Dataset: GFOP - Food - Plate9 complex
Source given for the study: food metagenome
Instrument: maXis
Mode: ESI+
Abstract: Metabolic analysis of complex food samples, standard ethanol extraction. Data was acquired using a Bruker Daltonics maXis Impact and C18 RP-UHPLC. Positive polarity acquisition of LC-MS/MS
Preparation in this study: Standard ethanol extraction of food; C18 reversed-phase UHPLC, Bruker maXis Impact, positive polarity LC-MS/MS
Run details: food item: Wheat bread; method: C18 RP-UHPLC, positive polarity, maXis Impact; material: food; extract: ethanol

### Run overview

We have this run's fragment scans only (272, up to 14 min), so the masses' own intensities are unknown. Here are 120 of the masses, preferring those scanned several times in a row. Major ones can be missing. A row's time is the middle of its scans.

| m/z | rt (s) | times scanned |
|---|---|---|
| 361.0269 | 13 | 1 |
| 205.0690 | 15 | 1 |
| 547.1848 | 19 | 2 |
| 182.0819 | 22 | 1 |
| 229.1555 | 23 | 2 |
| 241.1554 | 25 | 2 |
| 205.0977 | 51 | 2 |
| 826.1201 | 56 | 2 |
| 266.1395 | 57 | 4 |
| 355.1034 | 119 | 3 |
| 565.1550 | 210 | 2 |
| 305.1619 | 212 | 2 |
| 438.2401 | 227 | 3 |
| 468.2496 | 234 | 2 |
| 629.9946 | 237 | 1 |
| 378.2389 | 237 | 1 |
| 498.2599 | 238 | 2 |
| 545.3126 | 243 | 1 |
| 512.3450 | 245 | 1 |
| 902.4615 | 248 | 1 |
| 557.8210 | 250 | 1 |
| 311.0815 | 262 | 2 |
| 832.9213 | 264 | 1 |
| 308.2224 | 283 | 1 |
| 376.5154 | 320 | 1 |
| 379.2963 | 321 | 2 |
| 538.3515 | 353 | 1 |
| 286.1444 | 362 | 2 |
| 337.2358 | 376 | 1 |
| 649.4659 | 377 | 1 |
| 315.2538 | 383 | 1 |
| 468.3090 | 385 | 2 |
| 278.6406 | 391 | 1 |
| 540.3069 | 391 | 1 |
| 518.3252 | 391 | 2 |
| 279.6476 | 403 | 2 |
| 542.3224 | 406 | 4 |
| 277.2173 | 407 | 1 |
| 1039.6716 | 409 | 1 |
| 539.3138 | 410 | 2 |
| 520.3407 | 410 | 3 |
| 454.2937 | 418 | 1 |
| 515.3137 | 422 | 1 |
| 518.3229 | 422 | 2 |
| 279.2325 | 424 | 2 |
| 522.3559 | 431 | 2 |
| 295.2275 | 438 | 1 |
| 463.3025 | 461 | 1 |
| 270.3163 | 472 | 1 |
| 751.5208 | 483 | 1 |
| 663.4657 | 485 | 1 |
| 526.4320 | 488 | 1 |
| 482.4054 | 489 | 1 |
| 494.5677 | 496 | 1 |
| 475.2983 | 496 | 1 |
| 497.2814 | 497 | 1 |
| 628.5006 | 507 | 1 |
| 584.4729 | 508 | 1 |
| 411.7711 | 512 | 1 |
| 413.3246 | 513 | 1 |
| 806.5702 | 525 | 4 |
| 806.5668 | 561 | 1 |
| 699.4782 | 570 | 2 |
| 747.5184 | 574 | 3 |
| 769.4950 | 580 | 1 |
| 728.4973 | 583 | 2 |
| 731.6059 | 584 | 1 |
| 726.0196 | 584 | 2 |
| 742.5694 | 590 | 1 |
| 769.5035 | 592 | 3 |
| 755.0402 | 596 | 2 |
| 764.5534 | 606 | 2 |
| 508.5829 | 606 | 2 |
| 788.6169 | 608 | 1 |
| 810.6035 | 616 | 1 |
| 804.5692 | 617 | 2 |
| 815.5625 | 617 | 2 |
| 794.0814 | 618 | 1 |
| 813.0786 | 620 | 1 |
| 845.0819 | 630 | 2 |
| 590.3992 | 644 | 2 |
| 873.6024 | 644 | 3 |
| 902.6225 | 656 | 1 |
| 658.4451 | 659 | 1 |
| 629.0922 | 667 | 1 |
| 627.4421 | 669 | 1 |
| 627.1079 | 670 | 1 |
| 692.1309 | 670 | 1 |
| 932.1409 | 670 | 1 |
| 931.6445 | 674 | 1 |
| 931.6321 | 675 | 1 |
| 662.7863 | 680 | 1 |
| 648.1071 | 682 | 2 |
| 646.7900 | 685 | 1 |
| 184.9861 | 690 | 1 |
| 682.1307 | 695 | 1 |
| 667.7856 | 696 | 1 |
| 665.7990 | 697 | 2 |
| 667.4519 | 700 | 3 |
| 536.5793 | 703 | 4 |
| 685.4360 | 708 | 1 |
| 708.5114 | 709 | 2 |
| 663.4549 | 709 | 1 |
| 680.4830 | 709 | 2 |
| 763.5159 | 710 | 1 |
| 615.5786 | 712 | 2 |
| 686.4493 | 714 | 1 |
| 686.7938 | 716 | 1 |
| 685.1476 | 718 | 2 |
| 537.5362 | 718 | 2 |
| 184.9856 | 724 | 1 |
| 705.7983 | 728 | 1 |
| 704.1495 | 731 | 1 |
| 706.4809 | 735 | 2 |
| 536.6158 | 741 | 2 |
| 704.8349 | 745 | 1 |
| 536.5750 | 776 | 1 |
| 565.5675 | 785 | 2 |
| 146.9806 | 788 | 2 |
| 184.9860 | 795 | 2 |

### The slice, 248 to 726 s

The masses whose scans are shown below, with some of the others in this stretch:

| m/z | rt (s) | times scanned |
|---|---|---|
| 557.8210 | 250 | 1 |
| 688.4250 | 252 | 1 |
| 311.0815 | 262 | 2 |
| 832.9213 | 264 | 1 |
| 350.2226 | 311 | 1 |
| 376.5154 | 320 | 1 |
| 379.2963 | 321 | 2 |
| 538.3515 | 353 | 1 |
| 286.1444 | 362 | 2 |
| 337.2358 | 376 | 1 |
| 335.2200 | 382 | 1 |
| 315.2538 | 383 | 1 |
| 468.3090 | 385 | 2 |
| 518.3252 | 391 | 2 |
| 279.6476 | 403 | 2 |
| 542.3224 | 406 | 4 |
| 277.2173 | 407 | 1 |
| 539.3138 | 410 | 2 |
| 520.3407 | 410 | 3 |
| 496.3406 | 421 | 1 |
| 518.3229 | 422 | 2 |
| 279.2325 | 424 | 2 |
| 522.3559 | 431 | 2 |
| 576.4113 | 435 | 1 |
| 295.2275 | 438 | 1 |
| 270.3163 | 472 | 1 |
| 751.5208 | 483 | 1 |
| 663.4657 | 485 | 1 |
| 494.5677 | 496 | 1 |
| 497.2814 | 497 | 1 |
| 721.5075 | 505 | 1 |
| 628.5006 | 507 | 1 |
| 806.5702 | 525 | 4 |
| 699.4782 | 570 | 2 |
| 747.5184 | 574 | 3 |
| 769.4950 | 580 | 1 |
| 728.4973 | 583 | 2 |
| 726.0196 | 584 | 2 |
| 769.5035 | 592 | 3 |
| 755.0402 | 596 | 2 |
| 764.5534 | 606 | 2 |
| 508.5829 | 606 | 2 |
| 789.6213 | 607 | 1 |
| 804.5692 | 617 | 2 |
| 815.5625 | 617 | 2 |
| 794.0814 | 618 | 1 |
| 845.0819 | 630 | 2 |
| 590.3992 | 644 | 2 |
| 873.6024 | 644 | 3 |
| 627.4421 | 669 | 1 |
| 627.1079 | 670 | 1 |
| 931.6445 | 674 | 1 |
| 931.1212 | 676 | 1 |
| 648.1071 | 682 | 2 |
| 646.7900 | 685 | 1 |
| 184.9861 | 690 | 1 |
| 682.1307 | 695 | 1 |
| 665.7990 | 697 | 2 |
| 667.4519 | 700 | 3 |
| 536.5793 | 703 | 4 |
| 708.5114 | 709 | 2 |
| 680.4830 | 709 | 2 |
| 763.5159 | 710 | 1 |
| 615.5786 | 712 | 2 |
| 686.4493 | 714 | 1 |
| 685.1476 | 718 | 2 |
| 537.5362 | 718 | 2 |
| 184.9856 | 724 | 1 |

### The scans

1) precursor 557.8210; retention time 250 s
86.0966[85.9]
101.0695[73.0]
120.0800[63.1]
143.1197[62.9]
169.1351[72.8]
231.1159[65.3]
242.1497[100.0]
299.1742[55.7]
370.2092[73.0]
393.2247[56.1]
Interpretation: Fragments with one fitting formula: 86.0966 C5H12N+. Formula: undetermined. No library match.

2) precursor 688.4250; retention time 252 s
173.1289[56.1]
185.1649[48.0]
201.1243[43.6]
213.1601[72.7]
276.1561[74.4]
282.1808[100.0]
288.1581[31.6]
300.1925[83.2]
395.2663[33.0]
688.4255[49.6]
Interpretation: Fragments with one fitting formula: 173.1289 C8H17N2O2+. Formula: undetermined. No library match.

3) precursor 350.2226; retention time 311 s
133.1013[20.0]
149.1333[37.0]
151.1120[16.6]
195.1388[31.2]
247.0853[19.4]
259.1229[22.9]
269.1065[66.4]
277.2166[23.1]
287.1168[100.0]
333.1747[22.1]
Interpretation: Fragments with one fitting formula: 151.1120 C10H15O+, 149.1333 C11H17+, 133.1013 C10H13+. Formula: undetermined. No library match.

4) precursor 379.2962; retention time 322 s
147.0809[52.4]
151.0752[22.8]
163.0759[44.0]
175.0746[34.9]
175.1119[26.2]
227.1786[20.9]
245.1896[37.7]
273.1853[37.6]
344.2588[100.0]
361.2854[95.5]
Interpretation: Ion formula probably C22H39N2O3+. (p = 0.54).
Annotated peaks: 147.0809 C10H11O+ | 151.0752 C9H11O2+ | 163.0759 C10H11O2+ | 175.1119 C12H15O+ | 344.2588 C22H34NO2+ loss of H2O + NH3 | 361.2854 C22H37N2O2+ loss of H2O

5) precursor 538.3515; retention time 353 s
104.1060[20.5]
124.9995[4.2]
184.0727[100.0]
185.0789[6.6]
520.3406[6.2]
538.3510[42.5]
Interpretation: Composition C26H53NO8P+; not identified further. A better scan would help confirm this.

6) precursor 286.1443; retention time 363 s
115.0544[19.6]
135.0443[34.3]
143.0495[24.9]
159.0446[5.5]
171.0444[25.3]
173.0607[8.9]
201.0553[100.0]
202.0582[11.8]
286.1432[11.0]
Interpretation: C17H19NO3, seen as [M+H]+. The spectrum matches Piperine, C1CCCCN1C(=O)C=CC=Cc1ccc2c(c1)OCO2 (MSI level 2). Class: Alkaloids and derivatives.
Annotated peaks: 115.0544 C9H7+ loss of C8H13NO3 | 135.0443 C8H7O2+ loss of C9H13NO | 143.0495 C10H7O+ loss of C7H13NO2 | 159.0446 C10H7O2+ loss of C7H13NO | 171.0444 C11H7O2+ loss of C6H13NO | 173.0607 C11H9O2+ loss of C6H11NO | 201.0553 C12H9O3+ loss of C5H11N | 286.1432 C17H20NO3+ (precursor)

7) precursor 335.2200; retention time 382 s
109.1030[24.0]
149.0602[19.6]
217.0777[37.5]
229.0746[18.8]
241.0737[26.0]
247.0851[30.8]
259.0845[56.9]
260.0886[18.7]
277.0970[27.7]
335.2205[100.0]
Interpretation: Ion formula probably C18H32NaO4+. This spectrum alone may not be enough to confirm it. Much of the strong signal is not assigned to this ion.

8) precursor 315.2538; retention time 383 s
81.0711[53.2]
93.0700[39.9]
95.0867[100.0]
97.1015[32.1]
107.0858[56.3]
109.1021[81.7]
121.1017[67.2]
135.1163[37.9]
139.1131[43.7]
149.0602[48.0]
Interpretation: Ion C18H35O4+, likely [M+H]+ of C18H34O4; structure open. (p = 0.86).
Chance of each structure for C18H34O4 [M+H]+: 18-hydroxy-(9,10)-epoxy-octadecanoate, O=C(O)CCCCCCCC1OC1CCCCCCCCO: 0.11 | not listed: 0.89
Annotated peaks: 81.0711 C6H9+ | 93.0700 C7H9+ | 95.0867 C7H11+ | 97.1015 C7H13+ | 107.0858 C8H11+ | 109.1021 C8H13+ | 121.1017 C9H13+ | 139.1131 C9H15O+ loss of C9H20O3

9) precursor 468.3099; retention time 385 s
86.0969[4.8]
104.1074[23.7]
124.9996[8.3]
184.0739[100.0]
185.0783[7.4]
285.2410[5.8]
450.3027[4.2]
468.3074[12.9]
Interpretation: lysophosphatidylcholine; LPC 14:0; C22H46NO7P; [M+H]+.
Annotated peaks: 86.0969 C5H12N+ | 104.1074 C5H14NO+ | 124.9996 C2H6O4P+ | 184.0739 C5H15NO4P+ | 468.3074 C22H47NO7P+ (precursor)

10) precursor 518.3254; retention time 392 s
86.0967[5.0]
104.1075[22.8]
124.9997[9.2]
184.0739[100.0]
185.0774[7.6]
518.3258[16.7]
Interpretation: Level 3: LPC 18:3 | C26H48NO7P | [M+H]+. The chain is known only by its carbons and double bonds.
Annotated peaks: 86.0967 C5H12N+ | 104.1075 C5H14NO+ | 124.9997 C2H6O4P+ | 184.0739 C5H15NO4P+ | 518.3258 C26H49NO7P+ (precursor)

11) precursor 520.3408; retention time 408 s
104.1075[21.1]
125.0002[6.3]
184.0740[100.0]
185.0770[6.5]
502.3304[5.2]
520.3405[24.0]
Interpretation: Lipid: LPC 18:2 (C26H50NO7P, [M+H]+).
Annotated peaks: 104.1075 C5H14NO+ | 125.0002 C2H6O4P+ | 184.0740 C5H15NO4P+ | 502.3304 C26H49NO6P+ loss of H2O | 520.3405 C26H51NO7P+ (precursor)

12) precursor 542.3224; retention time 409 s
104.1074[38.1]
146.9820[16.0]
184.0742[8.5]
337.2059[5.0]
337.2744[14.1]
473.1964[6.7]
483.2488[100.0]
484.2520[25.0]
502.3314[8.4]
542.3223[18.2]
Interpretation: Appears at about the same time as scan 11, and together they fit one molecule, C26H50NO7P, as [M+H]+ there and [M+Na]+ here. The ion is then C26H50NNaO7P+.
Annotated peaks: 104.1074 C5H14NO+ | 146.9820 C2H5NaO4P+ | 337.2744 C21H37O3+ | 483.2488 C23H41NaO7P+ loss of C3H9N | 502.3314 C26H49NO6P+ loss of HNaO

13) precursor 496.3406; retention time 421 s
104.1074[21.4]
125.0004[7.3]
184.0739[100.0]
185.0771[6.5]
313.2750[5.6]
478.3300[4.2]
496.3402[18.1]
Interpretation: [M+H]+ of LPC 16:0, C24H50NO7P (rule-based lipid annotation).
Annotated peaks: 104.1074 C5H14NO+ | 125.0004 C2H6O4P+ | 184.0739 C5H15NO4P+ | 313.2750 C19H37O3+ loss of C5H14NO4P | 478.3300 C24H49NO6P+ loss of H2O | 496.3402 C24H51NO7P+ (precursor)

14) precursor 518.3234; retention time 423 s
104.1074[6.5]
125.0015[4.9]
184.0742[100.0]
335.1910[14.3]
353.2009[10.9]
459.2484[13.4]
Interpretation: Appears at about the same time as scan 13, and the two masses fit one molecule, C24H50NO7P, as [M+H]+ there and [M+Na]+ here. So this ion is probably C24H50NNaO7P+.
Annotated peaks: 104.1074 C5H14NO+ | 459.2484 C21H41NaO7P+ loss of C3H9N

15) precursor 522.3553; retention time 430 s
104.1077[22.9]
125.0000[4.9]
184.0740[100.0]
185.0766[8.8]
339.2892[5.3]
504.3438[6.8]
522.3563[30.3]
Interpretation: LPC 18:1, C26H52NO7P, [M+H]+; lysophosphatidylcholine by its class-specific fragments.
Annotated peaks: 104.1077 C5H14NO+ | 125.0000 C2H6O4P+ | 184.0740 C5H15NO4P+ | 522.3563 C26H53NO7P+ (precursor)

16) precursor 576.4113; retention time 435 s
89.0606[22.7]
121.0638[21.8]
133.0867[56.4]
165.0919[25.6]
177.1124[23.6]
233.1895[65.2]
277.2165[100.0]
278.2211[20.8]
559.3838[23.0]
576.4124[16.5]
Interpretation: Tentatively Anapoe-X-114, CC(C)(C)CC(C)(C)c1ccc(OCCOCCOCCOCCOCCOCCOCCOCCO)cc1 (C30H54O9, [M+NH4]+). (p = 0.58).
Chance of each structure for C30H54O9 [M+NH4]+: Anapoe-X-114, CC(C)(C)CC(C)(C)c1ccc(OCCOCCOCCOCCOCCOCCOCCOCCO)cc1: 0.58 | not listed: 0.42
Annotated peaks: 89.0606 C4H9O2+ | 133.0867 C6H13O3+ | 165.0919 C10H13O2+ | 177.1124 C8H17O4+ | 277.2165 C18H29O2+ | 576.4124 C30H58NO9+ (precursor)

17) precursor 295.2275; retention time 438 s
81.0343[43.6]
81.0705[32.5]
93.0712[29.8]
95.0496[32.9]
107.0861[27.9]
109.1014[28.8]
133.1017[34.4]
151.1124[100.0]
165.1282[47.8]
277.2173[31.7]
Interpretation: Likely the lipid FA 18:3;O (C18H30O3, [M+H]+). (p = 0.70).
Annotated peaks: 81.0343 C5H5O+ | 81.0705 C6H9+ | 93.0712 C7H9+ | 95.0496 C6H7O+ | 107.0861 C8H11+ loss of C10H20O3 | 109.1014 C8H13+ loss of C10H18O3 | 133.1017 C10H13+ loss of C8H18O3 | 151.1124 C10H15O+ loss of C8H16O2 | 165.1282 C11H17O+ loss of C7H14O2 | 277.2173 C18H29O2+ loss of H2O

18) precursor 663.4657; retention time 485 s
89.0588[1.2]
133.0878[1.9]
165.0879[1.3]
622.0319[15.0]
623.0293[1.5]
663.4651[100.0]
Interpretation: Ion formula probably C33H68NaO11+. This ion alone may not settle the call.

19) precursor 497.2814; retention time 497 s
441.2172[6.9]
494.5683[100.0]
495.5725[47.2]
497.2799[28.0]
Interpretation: Composition C28H43NaO4P+; not identified further. This ion alone may not settle the call. Much of the strong signal is not assigned to this ion.

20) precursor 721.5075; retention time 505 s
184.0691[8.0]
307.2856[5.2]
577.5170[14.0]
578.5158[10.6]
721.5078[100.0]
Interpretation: Ion formula probably C36H74NaO12+. This ion alone may not settle the call.

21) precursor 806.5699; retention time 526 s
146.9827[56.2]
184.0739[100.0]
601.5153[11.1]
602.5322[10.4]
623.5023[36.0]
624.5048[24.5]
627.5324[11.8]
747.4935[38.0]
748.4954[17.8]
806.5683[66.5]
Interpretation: Ion C46H81NO8P+, likely [M+H]+ of C46H80NO8P; structure open. (p = 0.93). Class: Glycerophospholipids.
Annotated peaks: 184.0739 C5H15NO4P+ | 602.5322 C42H68NO+ | 623.5023 C34H72O7P+ loss of C12H9NO | 806.5683 C46H81NO8P+ (precursor)

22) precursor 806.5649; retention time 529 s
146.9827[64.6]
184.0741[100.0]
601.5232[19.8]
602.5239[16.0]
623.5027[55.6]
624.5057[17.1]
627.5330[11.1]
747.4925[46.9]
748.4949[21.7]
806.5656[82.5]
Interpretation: Ion formula probably C44H82NNaO8P+. (p = 0.74). Class: Glycerophospholipids.
Annotated peaks: 146.9827 C2H5NaO4P+ | 601.5232 C39H69O4+ | 627.5330 C39H72NaO4+ loss of C5H10NO4P

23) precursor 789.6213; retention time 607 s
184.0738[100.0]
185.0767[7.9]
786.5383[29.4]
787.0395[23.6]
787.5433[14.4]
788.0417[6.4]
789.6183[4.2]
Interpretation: Lipid PC 36:1 (C44H86NO8P, [M+H]+); chains and positions are not fixed. The selected precursor is its M+1 isotope peak. (p = 0.90)

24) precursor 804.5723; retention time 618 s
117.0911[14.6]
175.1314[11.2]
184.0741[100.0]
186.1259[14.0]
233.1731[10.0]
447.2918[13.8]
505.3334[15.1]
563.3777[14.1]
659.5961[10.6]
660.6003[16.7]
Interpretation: Fragments with one fitting formula: 117.0911 C6H13O2+. Formula: undetermined. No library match.

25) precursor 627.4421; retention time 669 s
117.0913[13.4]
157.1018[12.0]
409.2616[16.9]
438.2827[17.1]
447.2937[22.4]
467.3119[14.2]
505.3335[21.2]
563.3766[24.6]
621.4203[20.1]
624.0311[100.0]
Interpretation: Fragments with one fitting formula: 157.1018 C12H13+, 117.0913 C6H13O2+. Formula: undetermined. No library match.

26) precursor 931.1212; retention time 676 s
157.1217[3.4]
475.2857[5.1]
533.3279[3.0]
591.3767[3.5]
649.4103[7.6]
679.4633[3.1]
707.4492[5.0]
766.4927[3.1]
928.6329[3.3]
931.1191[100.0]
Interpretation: Formula: undetermined. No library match.

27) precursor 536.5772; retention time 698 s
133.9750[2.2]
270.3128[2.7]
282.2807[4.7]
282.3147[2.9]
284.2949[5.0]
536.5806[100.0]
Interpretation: Composition C36H74NO+; not identified further. (p = 0.93).
Annotated peaks: 282.2807 C18H36NO+ | 284.2949 C18H38NO+ | 536.5806 C36H74NO+ (precursor)

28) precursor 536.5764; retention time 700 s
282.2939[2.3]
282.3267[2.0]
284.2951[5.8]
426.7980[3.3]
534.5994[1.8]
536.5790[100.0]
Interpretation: Composition C36H74NO+; not identified further. A better scan would help confirm this.

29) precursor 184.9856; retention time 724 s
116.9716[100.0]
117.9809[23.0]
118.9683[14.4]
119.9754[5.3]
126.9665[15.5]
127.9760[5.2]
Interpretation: Likely inorganic or metal-containing ion. (p = 0.80)

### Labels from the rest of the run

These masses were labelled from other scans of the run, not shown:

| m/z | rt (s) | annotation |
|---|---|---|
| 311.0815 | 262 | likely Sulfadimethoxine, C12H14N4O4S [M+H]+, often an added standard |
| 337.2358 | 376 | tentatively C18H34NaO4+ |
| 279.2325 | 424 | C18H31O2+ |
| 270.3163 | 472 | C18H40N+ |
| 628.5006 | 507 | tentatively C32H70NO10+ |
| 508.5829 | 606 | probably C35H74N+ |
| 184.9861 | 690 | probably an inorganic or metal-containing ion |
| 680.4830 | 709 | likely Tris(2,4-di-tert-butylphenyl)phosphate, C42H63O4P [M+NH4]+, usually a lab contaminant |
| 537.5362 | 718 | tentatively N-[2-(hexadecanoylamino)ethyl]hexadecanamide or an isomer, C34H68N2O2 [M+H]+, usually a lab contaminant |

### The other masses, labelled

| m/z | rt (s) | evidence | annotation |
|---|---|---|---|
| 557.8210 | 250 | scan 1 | unassigned |
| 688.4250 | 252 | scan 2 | unassigned |
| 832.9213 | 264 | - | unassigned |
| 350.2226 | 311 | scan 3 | unassigned |
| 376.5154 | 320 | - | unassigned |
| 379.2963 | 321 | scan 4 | tentatively C22H39N2O3+ |
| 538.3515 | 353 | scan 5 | probably C26H53NO8P+ |
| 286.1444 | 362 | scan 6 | putatively Piperine, C17H19NO3 [M+H]+ |
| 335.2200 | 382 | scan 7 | tentatively C18H32NaO4+ (the spectrum may be mixed) |
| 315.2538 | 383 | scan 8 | probably C18H34O4 [M+H]+ |
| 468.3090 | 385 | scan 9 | LPC 14:0, C22H46NO7P [M+H]+ |
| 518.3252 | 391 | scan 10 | LPC 18:3, C26H48NO7P [M+H]+ |
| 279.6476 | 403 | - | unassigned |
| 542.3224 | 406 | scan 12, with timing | probably [M+Na]+ of the molecule that gives 520.3407 (LPC 18:2) |
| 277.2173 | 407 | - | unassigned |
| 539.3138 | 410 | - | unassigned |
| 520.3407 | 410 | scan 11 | LPC 18:2, C26H50NO7P [M+H]+ |
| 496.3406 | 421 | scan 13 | LPC 16:0, C24H50NO7P [M+H]+ |
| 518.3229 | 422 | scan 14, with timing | probably [M+Na]+ of the molecule that gives 496.3406 (LPC 16:0) |
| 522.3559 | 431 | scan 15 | LPC 18:1, C26H52NO7P [M+H]+ |
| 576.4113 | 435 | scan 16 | tentatively Anapoe-X-114, C30H54O9 [M+NH4]+, usually a lab contaminant |
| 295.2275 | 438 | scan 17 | likely FA 18:3;O, C18H30O3 [M+H]+ |
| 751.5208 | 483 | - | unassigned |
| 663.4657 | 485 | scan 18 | tentatively C33H68NaO11+ |
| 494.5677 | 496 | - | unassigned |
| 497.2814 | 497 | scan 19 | probably C28H43NaO4P+ (the spectrum may be mixed) |
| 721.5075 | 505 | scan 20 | tentatively C36H74NaO12+ |
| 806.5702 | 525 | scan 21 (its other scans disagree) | probably C46H80NO8P [M+H]+ |
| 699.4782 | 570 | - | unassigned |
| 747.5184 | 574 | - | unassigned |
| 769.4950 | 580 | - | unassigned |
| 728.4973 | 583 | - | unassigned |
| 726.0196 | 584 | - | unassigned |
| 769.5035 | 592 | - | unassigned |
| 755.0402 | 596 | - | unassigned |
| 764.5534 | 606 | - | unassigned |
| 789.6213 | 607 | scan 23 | perhaps an isotope peak of C44H87NO8P+ |
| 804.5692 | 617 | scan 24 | unassigned |
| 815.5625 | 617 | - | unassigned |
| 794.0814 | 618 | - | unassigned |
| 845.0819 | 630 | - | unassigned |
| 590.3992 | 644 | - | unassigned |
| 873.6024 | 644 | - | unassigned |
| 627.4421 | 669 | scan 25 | unassigned |
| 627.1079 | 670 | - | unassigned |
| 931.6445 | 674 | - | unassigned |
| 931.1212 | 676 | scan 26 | unassigned |
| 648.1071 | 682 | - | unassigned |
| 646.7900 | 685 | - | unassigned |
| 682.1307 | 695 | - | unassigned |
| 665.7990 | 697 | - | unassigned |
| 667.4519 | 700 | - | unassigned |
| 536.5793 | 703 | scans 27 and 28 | C36H74NO+ |
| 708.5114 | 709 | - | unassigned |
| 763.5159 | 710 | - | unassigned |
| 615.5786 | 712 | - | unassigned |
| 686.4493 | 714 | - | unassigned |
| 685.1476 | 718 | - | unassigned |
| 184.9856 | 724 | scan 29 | probably an inorganic or metal-containing ion |

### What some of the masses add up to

- At 410 s, 2 masses probably come from one molecule, LPC 18:2 (C26H50NO7P): 520.3407 [M+H]+ and 542.3224 [M+Na]+.
- At 421 s, 2 masses probably come from one molecule, LPC 16:0 (C24H50NO7P): 496.3406 [M+H]+ and 518.3229 [M+Na]+.